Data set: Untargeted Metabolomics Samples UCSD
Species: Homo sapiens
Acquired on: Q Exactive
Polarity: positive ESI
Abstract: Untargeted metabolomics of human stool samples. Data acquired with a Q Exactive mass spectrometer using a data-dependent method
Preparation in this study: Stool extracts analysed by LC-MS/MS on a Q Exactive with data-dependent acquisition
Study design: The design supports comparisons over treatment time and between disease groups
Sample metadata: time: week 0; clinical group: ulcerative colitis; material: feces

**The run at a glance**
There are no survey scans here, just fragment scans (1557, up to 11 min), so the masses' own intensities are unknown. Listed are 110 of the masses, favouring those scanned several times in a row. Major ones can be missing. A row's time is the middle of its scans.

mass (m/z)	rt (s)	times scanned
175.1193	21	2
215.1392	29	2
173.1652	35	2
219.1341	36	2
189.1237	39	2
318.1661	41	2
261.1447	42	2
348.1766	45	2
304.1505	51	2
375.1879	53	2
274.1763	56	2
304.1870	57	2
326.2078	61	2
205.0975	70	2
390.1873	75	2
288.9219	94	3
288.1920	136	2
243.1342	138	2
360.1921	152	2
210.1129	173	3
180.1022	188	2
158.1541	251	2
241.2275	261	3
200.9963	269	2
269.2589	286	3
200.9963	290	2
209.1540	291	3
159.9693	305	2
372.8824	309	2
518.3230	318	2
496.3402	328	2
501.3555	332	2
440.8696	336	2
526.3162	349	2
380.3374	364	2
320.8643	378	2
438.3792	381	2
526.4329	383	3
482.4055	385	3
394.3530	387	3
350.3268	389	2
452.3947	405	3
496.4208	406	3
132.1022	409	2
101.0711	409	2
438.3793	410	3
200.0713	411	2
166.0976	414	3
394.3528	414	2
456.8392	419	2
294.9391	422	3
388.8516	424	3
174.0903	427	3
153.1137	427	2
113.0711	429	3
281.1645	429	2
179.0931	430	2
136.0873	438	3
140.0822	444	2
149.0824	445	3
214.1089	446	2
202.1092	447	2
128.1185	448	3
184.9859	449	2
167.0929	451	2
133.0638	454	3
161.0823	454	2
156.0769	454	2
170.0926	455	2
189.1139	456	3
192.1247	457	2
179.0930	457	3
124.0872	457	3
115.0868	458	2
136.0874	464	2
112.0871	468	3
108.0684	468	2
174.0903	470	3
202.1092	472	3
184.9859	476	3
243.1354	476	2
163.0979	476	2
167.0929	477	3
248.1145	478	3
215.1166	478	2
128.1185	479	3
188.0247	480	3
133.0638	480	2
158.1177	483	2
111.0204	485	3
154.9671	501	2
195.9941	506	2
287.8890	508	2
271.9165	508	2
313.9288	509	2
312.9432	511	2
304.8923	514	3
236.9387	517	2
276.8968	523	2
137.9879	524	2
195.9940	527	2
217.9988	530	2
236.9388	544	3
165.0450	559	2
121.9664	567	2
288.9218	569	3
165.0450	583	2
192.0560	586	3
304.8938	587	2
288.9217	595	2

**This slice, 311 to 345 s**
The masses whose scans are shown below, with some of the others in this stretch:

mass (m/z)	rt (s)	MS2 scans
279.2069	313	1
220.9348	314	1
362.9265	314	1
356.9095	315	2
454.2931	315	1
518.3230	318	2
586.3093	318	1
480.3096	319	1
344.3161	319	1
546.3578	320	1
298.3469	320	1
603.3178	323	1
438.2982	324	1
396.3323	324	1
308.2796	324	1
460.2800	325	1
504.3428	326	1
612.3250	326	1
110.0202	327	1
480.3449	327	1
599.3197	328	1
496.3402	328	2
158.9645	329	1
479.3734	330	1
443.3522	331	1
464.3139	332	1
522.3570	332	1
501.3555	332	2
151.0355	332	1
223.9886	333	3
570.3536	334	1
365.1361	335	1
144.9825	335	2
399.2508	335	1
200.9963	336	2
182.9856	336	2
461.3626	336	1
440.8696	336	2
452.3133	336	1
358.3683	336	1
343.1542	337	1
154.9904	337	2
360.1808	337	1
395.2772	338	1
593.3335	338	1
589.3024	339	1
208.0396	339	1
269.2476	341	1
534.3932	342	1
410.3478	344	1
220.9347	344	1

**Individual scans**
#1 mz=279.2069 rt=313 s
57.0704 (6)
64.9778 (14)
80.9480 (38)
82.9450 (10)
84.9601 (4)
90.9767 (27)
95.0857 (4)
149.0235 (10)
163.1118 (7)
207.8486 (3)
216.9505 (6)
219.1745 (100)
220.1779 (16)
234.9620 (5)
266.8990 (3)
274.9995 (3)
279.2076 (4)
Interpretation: Ion formula C16H27N2O2+; adduct and structure open. A better scan would help confirm this.

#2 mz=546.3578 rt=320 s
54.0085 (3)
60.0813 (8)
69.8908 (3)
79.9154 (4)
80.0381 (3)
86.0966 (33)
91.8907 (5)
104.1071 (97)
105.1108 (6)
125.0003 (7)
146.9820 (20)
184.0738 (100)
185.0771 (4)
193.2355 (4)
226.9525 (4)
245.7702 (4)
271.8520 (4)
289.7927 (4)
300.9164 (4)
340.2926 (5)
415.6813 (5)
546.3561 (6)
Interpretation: A weak lead: LPC 20:3, C28H52NO7P, [M+H]+.
Fragment ions:
  60.0813 C3H10N+
  86.0966 C5H12N+
  104.1071 C5H14NO+
  125.0003 C2H6O4P+
  184.0738 C5H15NO4P+
  546.3561 C28H53NO7P+ (precursor)

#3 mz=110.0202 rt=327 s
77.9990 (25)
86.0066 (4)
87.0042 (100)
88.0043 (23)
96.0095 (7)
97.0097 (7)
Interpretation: Likely inorganic or metal-containing ion.

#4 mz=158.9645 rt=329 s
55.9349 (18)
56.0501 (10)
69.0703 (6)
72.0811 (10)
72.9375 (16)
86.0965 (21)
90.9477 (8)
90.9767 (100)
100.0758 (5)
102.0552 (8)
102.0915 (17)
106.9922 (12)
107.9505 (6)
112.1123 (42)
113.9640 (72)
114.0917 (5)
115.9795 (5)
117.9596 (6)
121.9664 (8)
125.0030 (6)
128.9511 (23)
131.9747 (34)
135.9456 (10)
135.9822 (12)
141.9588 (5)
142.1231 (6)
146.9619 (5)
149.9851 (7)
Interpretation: Likely salt cluster ion. A better scan would help confirm this.

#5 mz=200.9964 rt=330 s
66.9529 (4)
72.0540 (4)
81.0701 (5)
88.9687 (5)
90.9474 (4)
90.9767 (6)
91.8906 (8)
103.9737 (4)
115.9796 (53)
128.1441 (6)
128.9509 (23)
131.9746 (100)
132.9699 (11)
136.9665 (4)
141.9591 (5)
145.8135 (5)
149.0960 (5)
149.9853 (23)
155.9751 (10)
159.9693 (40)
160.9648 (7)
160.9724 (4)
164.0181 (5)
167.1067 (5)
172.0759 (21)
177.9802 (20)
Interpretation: Likely inorganic or metal-containing ion.

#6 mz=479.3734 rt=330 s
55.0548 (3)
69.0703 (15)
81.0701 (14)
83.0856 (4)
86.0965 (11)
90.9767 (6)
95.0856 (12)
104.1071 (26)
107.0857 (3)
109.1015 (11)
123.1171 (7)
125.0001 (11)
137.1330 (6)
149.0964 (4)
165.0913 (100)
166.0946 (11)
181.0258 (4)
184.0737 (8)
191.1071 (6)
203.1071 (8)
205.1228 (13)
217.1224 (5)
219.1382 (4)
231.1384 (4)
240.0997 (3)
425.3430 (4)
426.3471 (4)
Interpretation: Fragments with one fitting formula: 165.0913 C10H13O2+, 137.1330 C10H17+, 123.1171 C9H15+, 109.1015 C8H13+, 104.1071 C5H14NO+, 95.0856 C7H11+, 86.0965 C5H12N+, 81.0701 C6H9+, 69.0703 C5H9+. Often a marker: 104.1071 (choline); isomers are possible. No formula scored well. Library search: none.

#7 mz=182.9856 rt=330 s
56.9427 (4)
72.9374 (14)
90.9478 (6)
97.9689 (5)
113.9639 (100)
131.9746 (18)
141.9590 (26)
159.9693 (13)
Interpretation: Likely inorganic or metal-containing ion.

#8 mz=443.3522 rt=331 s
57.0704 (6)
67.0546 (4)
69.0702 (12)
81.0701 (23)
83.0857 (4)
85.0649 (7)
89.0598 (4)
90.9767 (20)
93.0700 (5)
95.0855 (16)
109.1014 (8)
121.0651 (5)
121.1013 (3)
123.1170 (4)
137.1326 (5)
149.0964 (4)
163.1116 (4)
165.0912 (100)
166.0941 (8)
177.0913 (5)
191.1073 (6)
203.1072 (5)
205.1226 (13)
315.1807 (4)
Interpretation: C29H47O3+; most likely C29H46O3 as [M+H]+. No structure assigned. Class: Prenol lipids.
Structure candidates for C29H46O3 [M+H]+, most likely first:
  CC(C)=CCCC(C)=CCCC(C)=CCCC(C)(O)CCc1c(C)c(O)c(C)c(C)c1O (0.17)
  CC(C)=CCCC(C)=CCCC(C)=CCCC(C)(O)CCc1c(C)c(C)c(O)c(O)c1C (0.05)
  something else (0.78)
Fragment ions:
  57.0704 C4H9+
  69.0702 C5H9+
  81.0701 C6H9+
  83.0857 C6H11+
  85.0649 C5H9O+
  93.0700 C7H9+
  95.0855 C7H11+
  109.1014 C8H13+
  121.0651 C8H9O+
  123.1170 C9H15+
  137.1326 C10H17+
  149.0964 C10H13O+
  165.0912 C10H13O2+
  177.0913 C11H13O2+
  191.1073 C12H15O2+
  203.1072 C13H15O2+
  205.1226 C13H17O2+

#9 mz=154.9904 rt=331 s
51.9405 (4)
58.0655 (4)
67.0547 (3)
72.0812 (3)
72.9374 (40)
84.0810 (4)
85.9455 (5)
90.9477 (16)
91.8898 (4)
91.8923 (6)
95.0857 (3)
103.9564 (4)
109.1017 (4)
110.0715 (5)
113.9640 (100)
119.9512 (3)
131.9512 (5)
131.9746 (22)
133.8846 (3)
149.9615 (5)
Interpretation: Likely inorganic or metal-containing ion.

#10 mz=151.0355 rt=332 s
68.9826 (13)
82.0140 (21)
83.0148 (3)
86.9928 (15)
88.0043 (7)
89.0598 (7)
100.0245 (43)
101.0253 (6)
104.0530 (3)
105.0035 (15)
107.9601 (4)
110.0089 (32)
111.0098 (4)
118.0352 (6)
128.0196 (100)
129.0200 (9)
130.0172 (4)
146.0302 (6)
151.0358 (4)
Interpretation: Reads as magnesium adduct ion (MgC5H7N2O2+).

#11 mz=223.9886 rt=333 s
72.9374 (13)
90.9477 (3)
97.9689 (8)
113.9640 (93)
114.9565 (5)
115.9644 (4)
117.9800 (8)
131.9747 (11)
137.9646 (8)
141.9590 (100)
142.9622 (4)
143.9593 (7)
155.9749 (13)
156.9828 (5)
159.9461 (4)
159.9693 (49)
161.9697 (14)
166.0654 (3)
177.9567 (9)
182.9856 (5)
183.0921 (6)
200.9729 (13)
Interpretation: Likely inorganic or metal-containing ion.

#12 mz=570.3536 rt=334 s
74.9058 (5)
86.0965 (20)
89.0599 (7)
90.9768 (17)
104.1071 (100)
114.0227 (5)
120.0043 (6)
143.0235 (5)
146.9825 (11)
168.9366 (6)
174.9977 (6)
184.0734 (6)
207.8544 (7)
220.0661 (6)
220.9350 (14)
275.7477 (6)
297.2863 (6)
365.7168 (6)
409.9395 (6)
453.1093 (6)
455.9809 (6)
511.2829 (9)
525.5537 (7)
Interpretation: A weak lead: LPC 20:2, C28H54NO7P, [M+Na]+. A better scan would help confirm this.
Fragment ions:
  86.0965 C5H12N+
  104.1071 C5H14NO+
  146.9825 C2H5NaO4P+

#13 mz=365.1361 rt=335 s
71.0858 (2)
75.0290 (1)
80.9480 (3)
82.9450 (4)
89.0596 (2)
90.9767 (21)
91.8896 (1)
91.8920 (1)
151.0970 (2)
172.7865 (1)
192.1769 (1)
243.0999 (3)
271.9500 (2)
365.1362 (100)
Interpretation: Tentative composition C20H22NaO5+. A better scan would help confirm this.

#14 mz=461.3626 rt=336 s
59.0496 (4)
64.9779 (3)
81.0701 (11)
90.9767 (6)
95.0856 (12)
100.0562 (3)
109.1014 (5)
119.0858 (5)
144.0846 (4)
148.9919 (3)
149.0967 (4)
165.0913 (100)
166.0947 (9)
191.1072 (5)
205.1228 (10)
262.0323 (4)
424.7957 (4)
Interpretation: C29H49O4+; most likely C29H48O4 as [M+H]+. No structure assigned. Class: Prenol lipids.
Structure candidates for C29H48O4 [M+H]+, most likely first:
  13'-carboxy-alpha-tocopherol, Cc1c(C)c2c(c(C)c1O)CCC(C)(CCCC(C)CCCC(C)CCCC(C)C(=O)O)O2 (0.47)
  something else (0.53)
Fragment ions:
  59.0496 C3H7O+
  81.0701 C6H9+
  95.0856 C7H11+
  109.1014 C8H13+
  119.0858 C9H11+
  165.0913 C10H13O2+
  191.1072 C12H15O2+
  205.1228 C13H17O2+

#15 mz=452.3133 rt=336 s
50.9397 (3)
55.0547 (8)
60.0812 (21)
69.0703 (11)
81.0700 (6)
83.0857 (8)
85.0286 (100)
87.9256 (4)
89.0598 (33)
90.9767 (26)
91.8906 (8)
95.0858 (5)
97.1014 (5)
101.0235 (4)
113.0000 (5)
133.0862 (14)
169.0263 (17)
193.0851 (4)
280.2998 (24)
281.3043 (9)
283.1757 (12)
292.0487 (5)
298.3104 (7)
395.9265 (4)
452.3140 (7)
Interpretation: A weak lead: LPE O-17:1, C22H46NO6P, [M+H]+. A better scan would help confirm this.
Fragment ions:
  55.0547 C4H7+
  60.0812 C3H10N+
  69.0703 C5H9+
  81.0700 C6H9+
  83.0857 C6H11+
  85.0286 C4H5O2+
  95.0858 C7H11+
  97.1014 C7H13+
  101.0235 C4H5O3+
  113.0000 CH6O4P+
  169.0263 C4H10O5P+
  280.2998 C19H38N+
  298.3104 C19H40NO+
  452.3140 C22H47NO6P+ (precursor)

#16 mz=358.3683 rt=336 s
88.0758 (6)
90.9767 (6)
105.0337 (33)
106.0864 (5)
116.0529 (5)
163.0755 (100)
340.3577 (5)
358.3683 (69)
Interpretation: Ion formula C22H48NO2+; adduct and structure open.

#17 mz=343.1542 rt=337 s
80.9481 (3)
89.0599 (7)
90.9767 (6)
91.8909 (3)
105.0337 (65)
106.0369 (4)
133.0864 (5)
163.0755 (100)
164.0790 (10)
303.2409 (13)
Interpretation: Tentatively Di(propylene glycol) dibenzoate, CC(COCC(C)OC(=O)c1ccccc1)OC(=O)c1ccccc1 (C20H22O5, [M+H]+). Class: Benzene and substituted derivatives.
Structure candidates for C20H22O5 [M+H]+, most likely first:
  Di(propylene glycol) dibenzoate, CC(COCC(C)OC(=O)c1ccccc1)OC(=O)c1ccccc1 (0.59)
  2-(2-benzoyloxypropoxy)propyl benzoate, CC(COC(=O)c1ccccc1)OCC(C)OC(=O)c1ccccc1 (0.11)
  3-(3-benzoyloxypropoxy)propyl benzoate, O=C(OCCCOCCCOC(=O)c1ccccc1)c1ccccc1 (0.10)
  2-(1-benzoyloxypropan-2-yloxy)propyl benzoate, CC(COC(=O)c1ccccc1)OC(C)COC(=O)c1ccccc1 (0.09)
  something else (0.11)
Fragment ions:
  105.0337 C7H5O+
  163.0755 C10H11O2+

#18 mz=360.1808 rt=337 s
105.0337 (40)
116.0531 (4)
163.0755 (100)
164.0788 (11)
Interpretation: Elutes with scan 17, and together they fit one molecule, C20H22O5, as [M+H]+ there and [M+NH4]+ here. Tentatively Di(propylene glycol) dibenzoate, CC(COCC(C)OC(=O)c1ccccc1)OC(=O)c1ccccc1 (C20H22O5, [M+NH4]+). Class: Benzene and substituted derivatives.
Structure candidates for C20H22O5 [M+NH4]+, most likely first:
  Di(propylene glycol) dibenzoate, CC(COCC(C)OC(=O)c1ccccc1)OC(=O)c1ccccc1 (0.63)
  2-(2-benzoyloxypropoxy)propyl benzoate, CC(COC(=O)c1ccccc1)OCC(C)OC(=O)c1ccccc1 (0.14)
  2-(1-benzoyloxypropan-2-yloxy)propyl benzoate, CC(COC(=O)c1ccccc1)OC(C)COC(=O)c1ccccc1 (0.06)
  3-(3-benzoyloxypropoxy)propyl benzoate, O=C(OCCCOCCCOC(=O)c1ccccc1)c1ccccc1 (0.04)
  something else (0.13)
Fragment ions:
  105.0337 C7H5O+
  163.0755 C10H11O2+

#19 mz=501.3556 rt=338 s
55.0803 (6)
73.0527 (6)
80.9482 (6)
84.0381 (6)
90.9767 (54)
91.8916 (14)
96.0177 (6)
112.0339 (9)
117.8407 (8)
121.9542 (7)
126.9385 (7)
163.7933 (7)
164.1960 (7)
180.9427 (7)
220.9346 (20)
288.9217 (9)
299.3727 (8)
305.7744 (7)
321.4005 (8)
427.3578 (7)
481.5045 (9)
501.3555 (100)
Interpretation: Ion formula C29H50NaO5+; adduct and structure open. This ion alone may not settle the call.

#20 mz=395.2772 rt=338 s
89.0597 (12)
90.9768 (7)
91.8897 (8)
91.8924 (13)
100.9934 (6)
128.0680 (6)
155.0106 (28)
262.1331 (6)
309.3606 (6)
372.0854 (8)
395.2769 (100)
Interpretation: Tentative composition C21H40NaO5+. This ion alone may not settle the call.

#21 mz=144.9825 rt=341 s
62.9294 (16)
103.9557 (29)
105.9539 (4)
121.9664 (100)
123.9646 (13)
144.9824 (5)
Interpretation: Likely inorganic or metal-containing ion.

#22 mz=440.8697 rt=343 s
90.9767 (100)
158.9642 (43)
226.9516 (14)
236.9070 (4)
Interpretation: Likely inorganic or metal-containing ion.

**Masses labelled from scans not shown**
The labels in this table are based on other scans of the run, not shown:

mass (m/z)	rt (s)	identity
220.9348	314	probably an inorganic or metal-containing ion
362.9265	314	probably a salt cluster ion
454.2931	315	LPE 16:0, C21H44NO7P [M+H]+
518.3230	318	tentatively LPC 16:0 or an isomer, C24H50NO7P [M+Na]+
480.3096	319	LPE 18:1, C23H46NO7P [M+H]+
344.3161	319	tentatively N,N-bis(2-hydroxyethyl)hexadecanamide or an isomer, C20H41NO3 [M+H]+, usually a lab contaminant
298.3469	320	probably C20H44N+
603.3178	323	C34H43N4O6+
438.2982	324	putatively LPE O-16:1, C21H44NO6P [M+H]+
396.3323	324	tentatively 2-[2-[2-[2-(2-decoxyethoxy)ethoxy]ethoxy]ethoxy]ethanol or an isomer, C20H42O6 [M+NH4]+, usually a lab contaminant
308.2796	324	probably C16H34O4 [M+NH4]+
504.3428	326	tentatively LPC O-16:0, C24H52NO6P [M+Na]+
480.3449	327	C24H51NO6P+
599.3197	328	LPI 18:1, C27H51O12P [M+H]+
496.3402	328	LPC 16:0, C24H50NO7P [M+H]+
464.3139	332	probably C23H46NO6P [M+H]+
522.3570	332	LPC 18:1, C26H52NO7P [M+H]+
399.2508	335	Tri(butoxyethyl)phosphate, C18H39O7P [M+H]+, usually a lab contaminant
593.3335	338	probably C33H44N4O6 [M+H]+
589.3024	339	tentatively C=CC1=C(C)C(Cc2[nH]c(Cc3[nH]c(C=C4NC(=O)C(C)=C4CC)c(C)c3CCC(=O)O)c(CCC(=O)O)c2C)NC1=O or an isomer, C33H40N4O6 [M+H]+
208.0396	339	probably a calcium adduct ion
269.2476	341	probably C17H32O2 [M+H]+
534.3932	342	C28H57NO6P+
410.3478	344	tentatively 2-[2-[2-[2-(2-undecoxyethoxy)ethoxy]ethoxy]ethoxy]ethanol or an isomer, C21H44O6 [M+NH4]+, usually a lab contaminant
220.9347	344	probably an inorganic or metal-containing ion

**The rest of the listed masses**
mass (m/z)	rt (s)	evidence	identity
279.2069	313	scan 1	probably C16H27N2O2+
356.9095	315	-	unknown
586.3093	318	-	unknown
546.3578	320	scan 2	tentatively LPC 20:3, C28H52NO7P [M+H]+
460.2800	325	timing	probably [M+Na]+ of the molecule that gives 438.2982 (putatively LPE O-16:1)
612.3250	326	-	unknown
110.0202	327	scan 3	probably an inorganic or metal-containing ion
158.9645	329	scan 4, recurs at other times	probably a salt cluster ion (perhaps background, or a peak's tail)
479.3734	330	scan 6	unknown
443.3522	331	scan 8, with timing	probably [M+H-H2O]+ of the molecule that gives 461.3626 (C29H48O4)
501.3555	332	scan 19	probably C29H50NaO5+
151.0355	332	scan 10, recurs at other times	probably a magnesium adduct ion (perhaps background, or a peak's tail)
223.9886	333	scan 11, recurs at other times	probably an inorganic or metal-containing ion (perhaps background, or a peak's tail)
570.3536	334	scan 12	tentatively LPC 20:2, C28H54NO7P [M+Na]+
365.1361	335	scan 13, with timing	probably [M+Na]+ of the molecule that gives 343.1542 (tentatively Di(propylene glycol) dibenzoate), usually a lab contaminant
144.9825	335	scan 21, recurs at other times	probably an inorganic or metal-containing ion (perhaps background, or a peak's tail)
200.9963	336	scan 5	probably an inorganic or metal-containing ion
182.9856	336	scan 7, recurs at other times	probably an inorganic or metal-containing ion (perhaps background, or a peak's tail)
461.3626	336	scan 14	probably C29H48O4 [M+H]+
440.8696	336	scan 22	probably an inorganic or metal-containing ion
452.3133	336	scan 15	tentatively LPE O-17:1, C22H46NO6P [M+H]+
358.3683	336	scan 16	probably C22H48NO2+
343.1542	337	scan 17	tentatively Di(propylene glycol) dibenzoate, C20H22O5 [M+H]+, usually a lab contaminant
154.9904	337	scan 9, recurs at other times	probably an inorganic or metal-containing ion (perhaps background, or a peak's tail)
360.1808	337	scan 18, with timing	probably [M+NH4]+ of the molecule that gives 343.1542 (tentatively Di(propylene glycol) dibenzoate), usually a lab contaminant
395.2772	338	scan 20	tentatively C21H40NaO5+

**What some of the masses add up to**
- At 324 s, 2 masses probably come from one molecule, putatively LPE O-16:1 (C21H44NO6P): 438.2982 [M+H]+ and 460.2800 [M+Na]+.
- At 336 s, 2 masses probably come from one molecule, C29H48O4: 461.3626 [M+H]+ and 443.3522 [M+H-H2O]+.
- At 337 s, 3 masses probably come from one molecule, tentatively Di(propylene glycol) dibenzoate (C20H22O5), usually a lab contaminant: 343.1542 [M+H]+, 365.1361 [M+Na]+ and 360.1808 [M+NH4]+.